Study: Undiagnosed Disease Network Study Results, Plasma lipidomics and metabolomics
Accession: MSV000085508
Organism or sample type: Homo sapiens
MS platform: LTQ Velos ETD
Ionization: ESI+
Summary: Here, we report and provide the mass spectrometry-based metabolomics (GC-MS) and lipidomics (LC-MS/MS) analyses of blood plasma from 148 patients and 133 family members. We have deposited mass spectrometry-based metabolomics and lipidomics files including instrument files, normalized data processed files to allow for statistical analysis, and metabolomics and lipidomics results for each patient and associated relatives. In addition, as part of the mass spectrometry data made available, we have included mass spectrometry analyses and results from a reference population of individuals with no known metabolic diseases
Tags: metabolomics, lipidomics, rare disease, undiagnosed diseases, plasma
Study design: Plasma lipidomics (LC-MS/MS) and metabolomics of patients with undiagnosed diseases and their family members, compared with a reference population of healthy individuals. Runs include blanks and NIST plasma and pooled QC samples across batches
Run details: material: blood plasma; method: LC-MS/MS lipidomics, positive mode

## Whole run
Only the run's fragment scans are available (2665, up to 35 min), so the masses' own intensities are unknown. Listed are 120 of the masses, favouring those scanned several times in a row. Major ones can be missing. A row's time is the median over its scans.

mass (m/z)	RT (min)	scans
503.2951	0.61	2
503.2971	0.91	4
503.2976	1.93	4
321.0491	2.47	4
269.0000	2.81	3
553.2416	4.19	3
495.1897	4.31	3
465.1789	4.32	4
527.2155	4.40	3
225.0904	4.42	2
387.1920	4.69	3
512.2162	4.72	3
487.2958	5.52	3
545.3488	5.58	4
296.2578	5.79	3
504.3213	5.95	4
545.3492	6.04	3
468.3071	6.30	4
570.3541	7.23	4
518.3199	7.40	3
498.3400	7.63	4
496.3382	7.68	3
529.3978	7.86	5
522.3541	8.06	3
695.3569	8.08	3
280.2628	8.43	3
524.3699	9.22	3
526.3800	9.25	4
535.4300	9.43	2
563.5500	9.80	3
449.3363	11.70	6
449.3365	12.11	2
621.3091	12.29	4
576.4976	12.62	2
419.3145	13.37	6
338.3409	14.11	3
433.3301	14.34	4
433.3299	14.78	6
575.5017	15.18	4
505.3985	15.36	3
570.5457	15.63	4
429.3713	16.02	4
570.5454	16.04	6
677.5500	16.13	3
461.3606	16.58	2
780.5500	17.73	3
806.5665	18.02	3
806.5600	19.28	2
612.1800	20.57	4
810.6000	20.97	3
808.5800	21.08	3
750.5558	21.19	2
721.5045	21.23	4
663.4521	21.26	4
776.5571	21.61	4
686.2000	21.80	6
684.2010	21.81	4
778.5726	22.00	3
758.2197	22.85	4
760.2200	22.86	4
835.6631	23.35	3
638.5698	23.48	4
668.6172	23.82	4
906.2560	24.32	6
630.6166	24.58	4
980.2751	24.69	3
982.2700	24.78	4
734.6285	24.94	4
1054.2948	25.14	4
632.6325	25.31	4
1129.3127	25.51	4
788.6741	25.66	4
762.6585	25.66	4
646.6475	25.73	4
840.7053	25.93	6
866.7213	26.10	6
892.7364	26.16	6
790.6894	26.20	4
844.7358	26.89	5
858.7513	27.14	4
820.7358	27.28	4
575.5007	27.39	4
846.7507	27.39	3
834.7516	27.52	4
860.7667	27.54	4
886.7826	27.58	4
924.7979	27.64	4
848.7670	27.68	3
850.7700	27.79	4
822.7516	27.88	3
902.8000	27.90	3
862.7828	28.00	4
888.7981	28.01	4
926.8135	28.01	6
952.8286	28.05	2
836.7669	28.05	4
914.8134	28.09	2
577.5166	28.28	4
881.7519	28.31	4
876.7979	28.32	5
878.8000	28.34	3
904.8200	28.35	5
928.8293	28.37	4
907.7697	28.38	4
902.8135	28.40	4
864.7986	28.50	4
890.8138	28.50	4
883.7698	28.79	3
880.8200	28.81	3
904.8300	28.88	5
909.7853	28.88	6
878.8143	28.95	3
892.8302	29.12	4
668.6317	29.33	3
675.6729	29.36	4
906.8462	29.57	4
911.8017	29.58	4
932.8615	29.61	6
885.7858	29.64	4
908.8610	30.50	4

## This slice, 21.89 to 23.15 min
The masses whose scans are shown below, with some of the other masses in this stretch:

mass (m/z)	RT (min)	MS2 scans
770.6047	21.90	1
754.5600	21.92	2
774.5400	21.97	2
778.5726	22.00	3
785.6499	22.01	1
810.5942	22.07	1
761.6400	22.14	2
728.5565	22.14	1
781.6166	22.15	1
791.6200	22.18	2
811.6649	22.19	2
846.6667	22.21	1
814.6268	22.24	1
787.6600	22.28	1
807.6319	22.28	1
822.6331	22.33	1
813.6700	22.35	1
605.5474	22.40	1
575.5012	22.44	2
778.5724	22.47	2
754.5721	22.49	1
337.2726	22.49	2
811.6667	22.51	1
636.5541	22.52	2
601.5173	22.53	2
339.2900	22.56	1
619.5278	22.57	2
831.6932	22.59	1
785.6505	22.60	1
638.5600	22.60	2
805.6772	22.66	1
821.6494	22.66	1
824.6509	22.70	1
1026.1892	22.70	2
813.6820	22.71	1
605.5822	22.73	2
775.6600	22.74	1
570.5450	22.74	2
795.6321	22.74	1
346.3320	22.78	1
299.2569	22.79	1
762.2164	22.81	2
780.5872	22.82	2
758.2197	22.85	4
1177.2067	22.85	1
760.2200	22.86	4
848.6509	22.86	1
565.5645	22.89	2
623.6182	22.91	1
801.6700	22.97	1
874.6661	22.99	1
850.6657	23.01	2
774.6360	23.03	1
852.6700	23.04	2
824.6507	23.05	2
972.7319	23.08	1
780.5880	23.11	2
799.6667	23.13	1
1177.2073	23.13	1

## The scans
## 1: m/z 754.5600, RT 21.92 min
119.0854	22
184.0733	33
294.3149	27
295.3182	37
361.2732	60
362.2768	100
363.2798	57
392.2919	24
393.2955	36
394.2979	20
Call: Fragments with one fitting formula: 119.0854 C9H11+.

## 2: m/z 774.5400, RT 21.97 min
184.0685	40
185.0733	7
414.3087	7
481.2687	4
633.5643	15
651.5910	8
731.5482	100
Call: Ion formula probably C45H77NO7P+. This scan alone may not settle the call. Some main peaks are unassigned, so the spectrum may be mixed.

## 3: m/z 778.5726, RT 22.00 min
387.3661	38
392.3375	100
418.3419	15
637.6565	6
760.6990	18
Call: Composition C45H81NO7P+; not identified further. This scan alone may not settle the call.

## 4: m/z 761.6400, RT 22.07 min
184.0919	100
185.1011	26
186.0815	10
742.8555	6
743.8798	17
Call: Ion formula probably C43H88N2O6P+. What was isolated is the M+2 isotope of that ion.

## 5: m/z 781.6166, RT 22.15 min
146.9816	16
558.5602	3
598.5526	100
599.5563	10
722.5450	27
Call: Ion C43H87N2NaO6P+, likely [M+Na]+ of C43H87N2O6P; structure open. Estimated probability 0.94. Class: Sphingolipids.
Fragment ions:
  146.9816 = C2H5NaO4P+
  722.5450 = C40H78NNaO6P+ loss of C3H9N

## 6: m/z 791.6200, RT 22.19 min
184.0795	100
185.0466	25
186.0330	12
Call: Ion formula probably C47H84NO8+. What was isolated is the M+1 isotope of that ion.

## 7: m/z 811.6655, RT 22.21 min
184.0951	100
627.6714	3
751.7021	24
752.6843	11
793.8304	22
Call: Composition C47H92N2O6P+; not identified further. This scan alone may not settle the call.

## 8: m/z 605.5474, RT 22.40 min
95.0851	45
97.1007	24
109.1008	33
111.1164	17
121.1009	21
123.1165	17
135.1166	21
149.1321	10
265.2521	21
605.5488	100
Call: Ion C39H73O4+, likely [M+H-H2O]+ of C39H74O5; structure open. Estimated probability 0.95. Class: Glycerolipids.
Fragment ions:
  95.0851 = C7H11+
  97.1007 = C7H13+
  109.1008 = C8H13+
  111.1164 = C8H15+
  121.1009 = C9H13+
  123.1165 = C9H15+
  135.1166 = C10H15+
  149.1321 = C11H17+
  265.2521 = C18H33O+
  605.5488 = C39H73O4+ (precursor)

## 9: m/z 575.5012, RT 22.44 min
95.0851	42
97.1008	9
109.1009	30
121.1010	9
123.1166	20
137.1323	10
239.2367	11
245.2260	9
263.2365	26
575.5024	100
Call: Composition C37H67O4+; not identified further. Estimated probability 0.99. Class: Glycerolipids.
Fragment ions:
  95.0851 = C7H11+
  97.1008 = C7H13+
  109.1009 = C8H13+
  121.1010 = C9H13+
  123.1166 = C9H15+
  137.1323 = C10H17+
  239.2367 = C16H31O+
  245.2260 = C18H29+
  263.2365 = C18H31O+
  575.5024 = C37H67O4+ (precursor)

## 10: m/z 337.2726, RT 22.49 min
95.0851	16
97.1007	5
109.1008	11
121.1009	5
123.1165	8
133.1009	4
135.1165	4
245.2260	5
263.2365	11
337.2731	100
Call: Composition C21H37O3+; not identified further. Estimated probability 1.00.
Fragment ions:
  95.0851 = C7H11+
  97.1007 = C7H13+
  109.1008 = C8H13+
  121.1009 = C9H13+
  123.1165 = C9H15+
  133.1009 = C10H13+
  135.1165 = C10H15+
  245.2260 = C18H29+ loss of C3H8O3
  263.2365 = C18H31O+ loss of C3H6O2
  337.2731 = C21H37O3+ (precursor)

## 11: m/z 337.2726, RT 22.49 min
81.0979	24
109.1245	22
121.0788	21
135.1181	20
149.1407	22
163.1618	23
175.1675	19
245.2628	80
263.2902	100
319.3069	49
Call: Ion formula probably C21H37O3+. Some main peaks are unassigned, so the spectrum may be mixed.

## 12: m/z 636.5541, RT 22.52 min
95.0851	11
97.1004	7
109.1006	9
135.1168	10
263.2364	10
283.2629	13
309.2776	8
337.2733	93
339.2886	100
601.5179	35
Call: [M+NH4]+ of DG 18:1_18:2, C39H70O5 (rule-based lipid annotation).
Fragment ions:
  95.0851 = C7H11+
  97.1004 = C7H13+
  109.1006 = C8H13+
  135.1168 = C10H15+
  263.2364 = C18H31O+
  283.2629 = C18H35O2+
  309.2776 = C20H37O2+
  337.2733 = C21H37O3+
  339.2886 = C21H39O3+
  601.5179 = C39H69O4+ loss of H2O + NH3

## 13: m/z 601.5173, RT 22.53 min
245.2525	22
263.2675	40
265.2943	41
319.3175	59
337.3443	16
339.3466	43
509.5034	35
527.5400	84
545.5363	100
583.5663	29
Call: Ion formula probably C39H69O4+. This scan alone may not settle the call.

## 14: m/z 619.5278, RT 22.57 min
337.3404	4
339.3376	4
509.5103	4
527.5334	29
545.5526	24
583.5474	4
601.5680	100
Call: Appears at about the same time as scan 12, and the two masses fit one molecule, C39H70O5, as [M+NH4]+ there and [M+H]+ here. So this ion is probably C39H71O5+.

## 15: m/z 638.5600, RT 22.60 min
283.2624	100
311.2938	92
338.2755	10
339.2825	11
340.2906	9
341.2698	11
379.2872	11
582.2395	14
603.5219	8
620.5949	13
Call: Ranked ion formulas (unconfirmed): C41H72N3O2+ 0.47.

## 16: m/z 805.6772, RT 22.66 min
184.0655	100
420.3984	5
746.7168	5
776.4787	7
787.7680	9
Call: Ion formula probably C45H94N2O7P+. This scan alone may not settle the call.

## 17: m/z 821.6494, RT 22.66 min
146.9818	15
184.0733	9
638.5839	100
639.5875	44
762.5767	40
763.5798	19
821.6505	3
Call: Ion C46H91N2NaO6P+, likely [M+Na]+ of C46H91N2O6P; structure open. Estimated probability 0.99. Class: Sphingolipids.
Fragment ions:
  146.9818 = C2H5NaO4P+
  762.5767 = C43H82NNaO6P+ loss of C3H9N
  821.6505 = C46H91N2NaO6P+ (precursor)

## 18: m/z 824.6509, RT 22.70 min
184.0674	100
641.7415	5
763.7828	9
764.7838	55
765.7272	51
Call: Ion formula probably C48H91NO7P+. Some main peaks are unassigned, so the spectrum may be mixed.

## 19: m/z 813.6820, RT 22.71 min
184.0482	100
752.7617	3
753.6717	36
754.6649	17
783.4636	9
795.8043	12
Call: Ion formula probably C47H94N2O6P+. This scan alone may not settle the call.

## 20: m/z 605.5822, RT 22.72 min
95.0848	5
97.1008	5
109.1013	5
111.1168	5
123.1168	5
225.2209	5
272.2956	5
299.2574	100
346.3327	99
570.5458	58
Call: Likely inorganic or metal-containing ion. This scan alone may not settle the call. Estimated probability 0.78.

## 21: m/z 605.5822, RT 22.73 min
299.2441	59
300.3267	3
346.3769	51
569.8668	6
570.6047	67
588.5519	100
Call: Likely inorganic or metal-containing ion. This scan alone may not settle the call. Estimated probability 0.78.

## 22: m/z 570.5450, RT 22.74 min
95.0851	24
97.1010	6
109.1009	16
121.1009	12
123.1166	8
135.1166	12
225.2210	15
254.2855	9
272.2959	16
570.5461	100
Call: Fragments with one fitting formula: 135.1166 C10H15+, 123.1166 C9H15+, 121.1009 C9H13+, 109.1009 C8H13+, 97.1010 C7H13+, 95.0851 C7H11+.

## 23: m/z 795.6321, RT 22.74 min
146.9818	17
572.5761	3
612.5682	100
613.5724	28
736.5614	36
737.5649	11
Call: Ion C44H89N2NaO6P+, likely [M+Na]+ of C44H89N2O6P; structure open. Estimated probability 0.78. Class: Sphingolipids.
Fragment ions:
  146.9818 = C2H5NaO4P+
  736.5614 = C41H80NNaO6P+ loss of C3H9N

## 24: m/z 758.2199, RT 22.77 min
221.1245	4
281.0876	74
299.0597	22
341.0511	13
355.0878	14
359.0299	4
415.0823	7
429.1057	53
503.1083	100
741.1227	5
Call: Likely siloxane background ion. This scan alone may not settle the call. Estimated probability 0.93.

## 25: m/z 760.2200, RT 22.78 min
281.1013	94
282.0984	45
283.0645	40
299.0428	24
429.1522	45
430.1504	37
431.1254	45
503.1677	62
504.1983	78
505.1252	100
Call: Likely siloxane background ion. This scan alone may not settle the call. Estimated probability 0.93.

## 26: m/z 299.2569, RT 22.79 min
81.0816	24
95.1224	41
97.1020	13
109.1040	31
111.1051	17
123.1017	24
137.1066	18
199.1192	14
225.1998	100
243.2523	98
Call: Ion formula probably C18H35O3+. This scan alone may not settle the call. Some main peaks are unassigned, so the spectrum may be mixed.

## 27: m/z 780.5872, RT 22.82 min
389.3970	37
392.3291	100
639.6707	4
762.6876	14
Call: Ion formula probably C45H83NO7P+.

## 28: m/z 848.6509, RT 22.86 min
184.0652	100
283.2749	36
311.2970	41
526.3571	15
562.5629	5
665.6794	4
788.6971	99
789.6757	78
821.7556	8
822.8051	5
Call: Ion formula probably C50H91NO7P+. This scan alone may not settle the call. Some main peaks are unassigned, so the spectrum may be mixed.

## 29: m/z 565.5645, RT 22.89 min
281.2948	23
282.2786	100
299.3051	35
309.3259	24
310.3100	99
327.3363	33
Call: [M+H]+ of C36H72N2O2; probably N-[2-(hexadecanoylamino)ethyl]octadecanamide, CCCCCCCCCCCCCCCCCC(=O)NCCNC(=O)CCCCCCCCCCCCCCC or a near isomer. Estimated probability 0.73. Class: Fatty Acyls.
Fragment ions:
  281.2948 = C18H37N2+
  282.2786 = C18H36NO+
  299.3051 = C18H39N2O+
  309.3259 = C20H41N2+
  310.3100 = C20H40NO+
  327.3363 = C20H43N2O+

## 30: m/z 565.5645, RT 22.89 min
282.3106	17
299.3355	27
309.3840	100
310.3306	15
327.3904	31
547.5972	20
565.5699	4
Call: Composition C36H73N2O2+; not identified further. This scan alone may not settle the call. Some main peaks are unassigned, so the spectrum may be mixed.

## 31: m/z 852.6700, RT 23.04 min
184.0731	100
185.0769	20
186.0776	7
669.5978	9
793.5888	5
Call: A weak lead: PC O-42:5, C50H92NO7P, [M+H]+. What was isolated is the M+2 isotope of that ion. Estimated probability 0.64.

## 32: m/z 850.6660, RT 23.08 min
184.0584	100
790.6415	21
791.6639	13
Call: Composition C50H93NO7P+; not identified further. This scan alone may not settle the call.

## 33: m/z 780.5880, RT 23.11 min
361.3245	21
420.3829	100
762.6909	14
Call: Ion formula probably C45H83NO7P+. Estimated probability 0.85. Class: Glycerophospholipids. This scan alone may not settle the call.
Fragment ions:
  420.3829 = C27H50NO2+

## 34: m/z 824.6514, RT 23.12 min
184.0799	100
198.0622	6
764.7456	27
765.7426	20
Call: Ion formula probably C48H91NO7P+.

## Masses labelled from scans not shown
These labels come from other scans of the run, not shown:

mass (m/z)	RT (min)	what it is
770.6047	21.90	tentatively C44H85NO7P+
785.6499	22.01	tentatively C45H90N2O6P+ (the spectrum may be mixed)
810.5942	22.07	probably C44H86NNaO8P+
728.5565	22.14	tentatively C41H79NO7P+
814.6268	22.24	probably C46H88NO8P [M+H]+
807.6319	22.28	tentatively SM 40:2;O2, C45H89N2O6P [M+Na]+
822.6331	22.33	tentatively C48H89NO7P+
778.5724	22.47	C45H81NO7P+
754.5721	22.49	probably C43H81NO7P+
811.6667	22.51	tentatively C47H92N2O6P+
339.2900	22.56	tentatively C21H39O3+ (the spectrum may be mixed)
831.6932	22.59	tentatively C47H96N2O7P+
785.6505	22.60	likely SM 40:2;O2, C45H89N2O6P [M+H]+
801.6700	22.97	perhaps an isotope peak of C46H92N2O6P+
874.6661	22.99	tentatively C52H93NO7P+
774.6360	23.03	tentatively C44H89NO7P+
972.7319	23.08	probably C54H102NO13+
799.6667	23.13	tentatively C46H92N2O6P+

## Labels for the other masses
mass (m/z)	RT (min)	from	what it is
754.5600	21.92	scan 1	unassigned
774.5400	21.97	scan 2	tentatively C45H77NO7P+ (the spectrum may be mixed)
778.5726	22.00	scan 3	probably C45H81NO7P+
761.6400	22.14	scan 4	perhaps an isotope peak of C43H88N2O6P+
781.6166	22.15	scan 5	probably C43H87N2O6P [M+Na]+
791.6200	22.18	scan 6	perhaps an isotope peak of C47H84NO8+
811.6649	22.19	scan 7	probably C47H92N2O6P+
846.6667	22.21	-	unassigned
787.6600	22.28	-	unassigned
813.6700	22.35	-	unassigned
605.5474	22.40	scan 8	probably C39H74O5 [M+H-H2O]+
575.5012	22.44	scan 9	C37H67O4+
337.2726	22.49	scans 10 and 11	C21H37O3+
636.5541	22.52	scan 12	DG 18:1_18:2, C39H70O5 [M+NH4]+
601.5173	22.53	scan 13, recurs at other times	tentatively C39H69O4+ (perhaps background, or a peak's tail)
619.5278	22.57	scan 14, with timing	probably [M+H]+ of the molecule that gives 636.5541 (DG 18:1_18:2)
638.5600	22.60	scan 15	unassigned
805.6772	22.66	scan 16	tentatively C45H94N2O7P+
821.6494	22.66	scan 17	probably C46H91N2O6P [M+Na]+
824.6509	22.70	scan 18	tentatively C48H91NO7P+ (the spectrum may be mixed)
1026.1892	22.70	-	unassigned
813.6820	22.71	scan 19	tentatively C47H94N2O6P+
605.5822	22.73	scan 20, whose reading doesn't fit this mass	unassigned
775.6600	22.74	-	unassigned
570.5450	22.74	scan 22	unassigned
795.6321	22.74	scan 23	probably C44H89N2O6P [M+Na]+
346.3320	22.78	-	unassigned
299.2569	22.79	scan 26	tentatively C18H35O3+ (the spectrum may be mixed)
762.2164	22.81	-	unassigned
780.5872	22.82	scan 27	tentatively C45H83NO7P+
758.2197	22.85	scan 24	probably a siloxane background ion
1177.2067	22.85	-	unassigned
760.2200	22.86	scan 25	probably a siloxane background ion
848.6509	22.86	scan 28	tentatively C50H91NO7P+ (the spectrum may be mixed)
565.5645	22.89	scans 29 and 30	likely N-[2-(hexadecanoylamino)ethyl]octadecanamide or an isomer, C36H72N2O2 [M+H]+, usually a lab contaminant
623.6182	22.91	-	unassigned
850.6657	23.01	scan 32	probably C50H93NO7P+
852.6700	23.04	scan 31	perhaps an isotope peak of C50H93NO7P+
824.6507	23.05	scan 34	tentatively C48H91NO7P+
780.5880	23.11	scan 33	tentatively C45H83NO7P+
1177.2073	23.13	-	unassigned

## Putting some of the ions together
- At 22.52 min, 2 masses probably come from one molecule, DG 18:1_18:2 (C39H70O5): 636.5541 [M+NH4]+ and 619.5278 [M+H]+.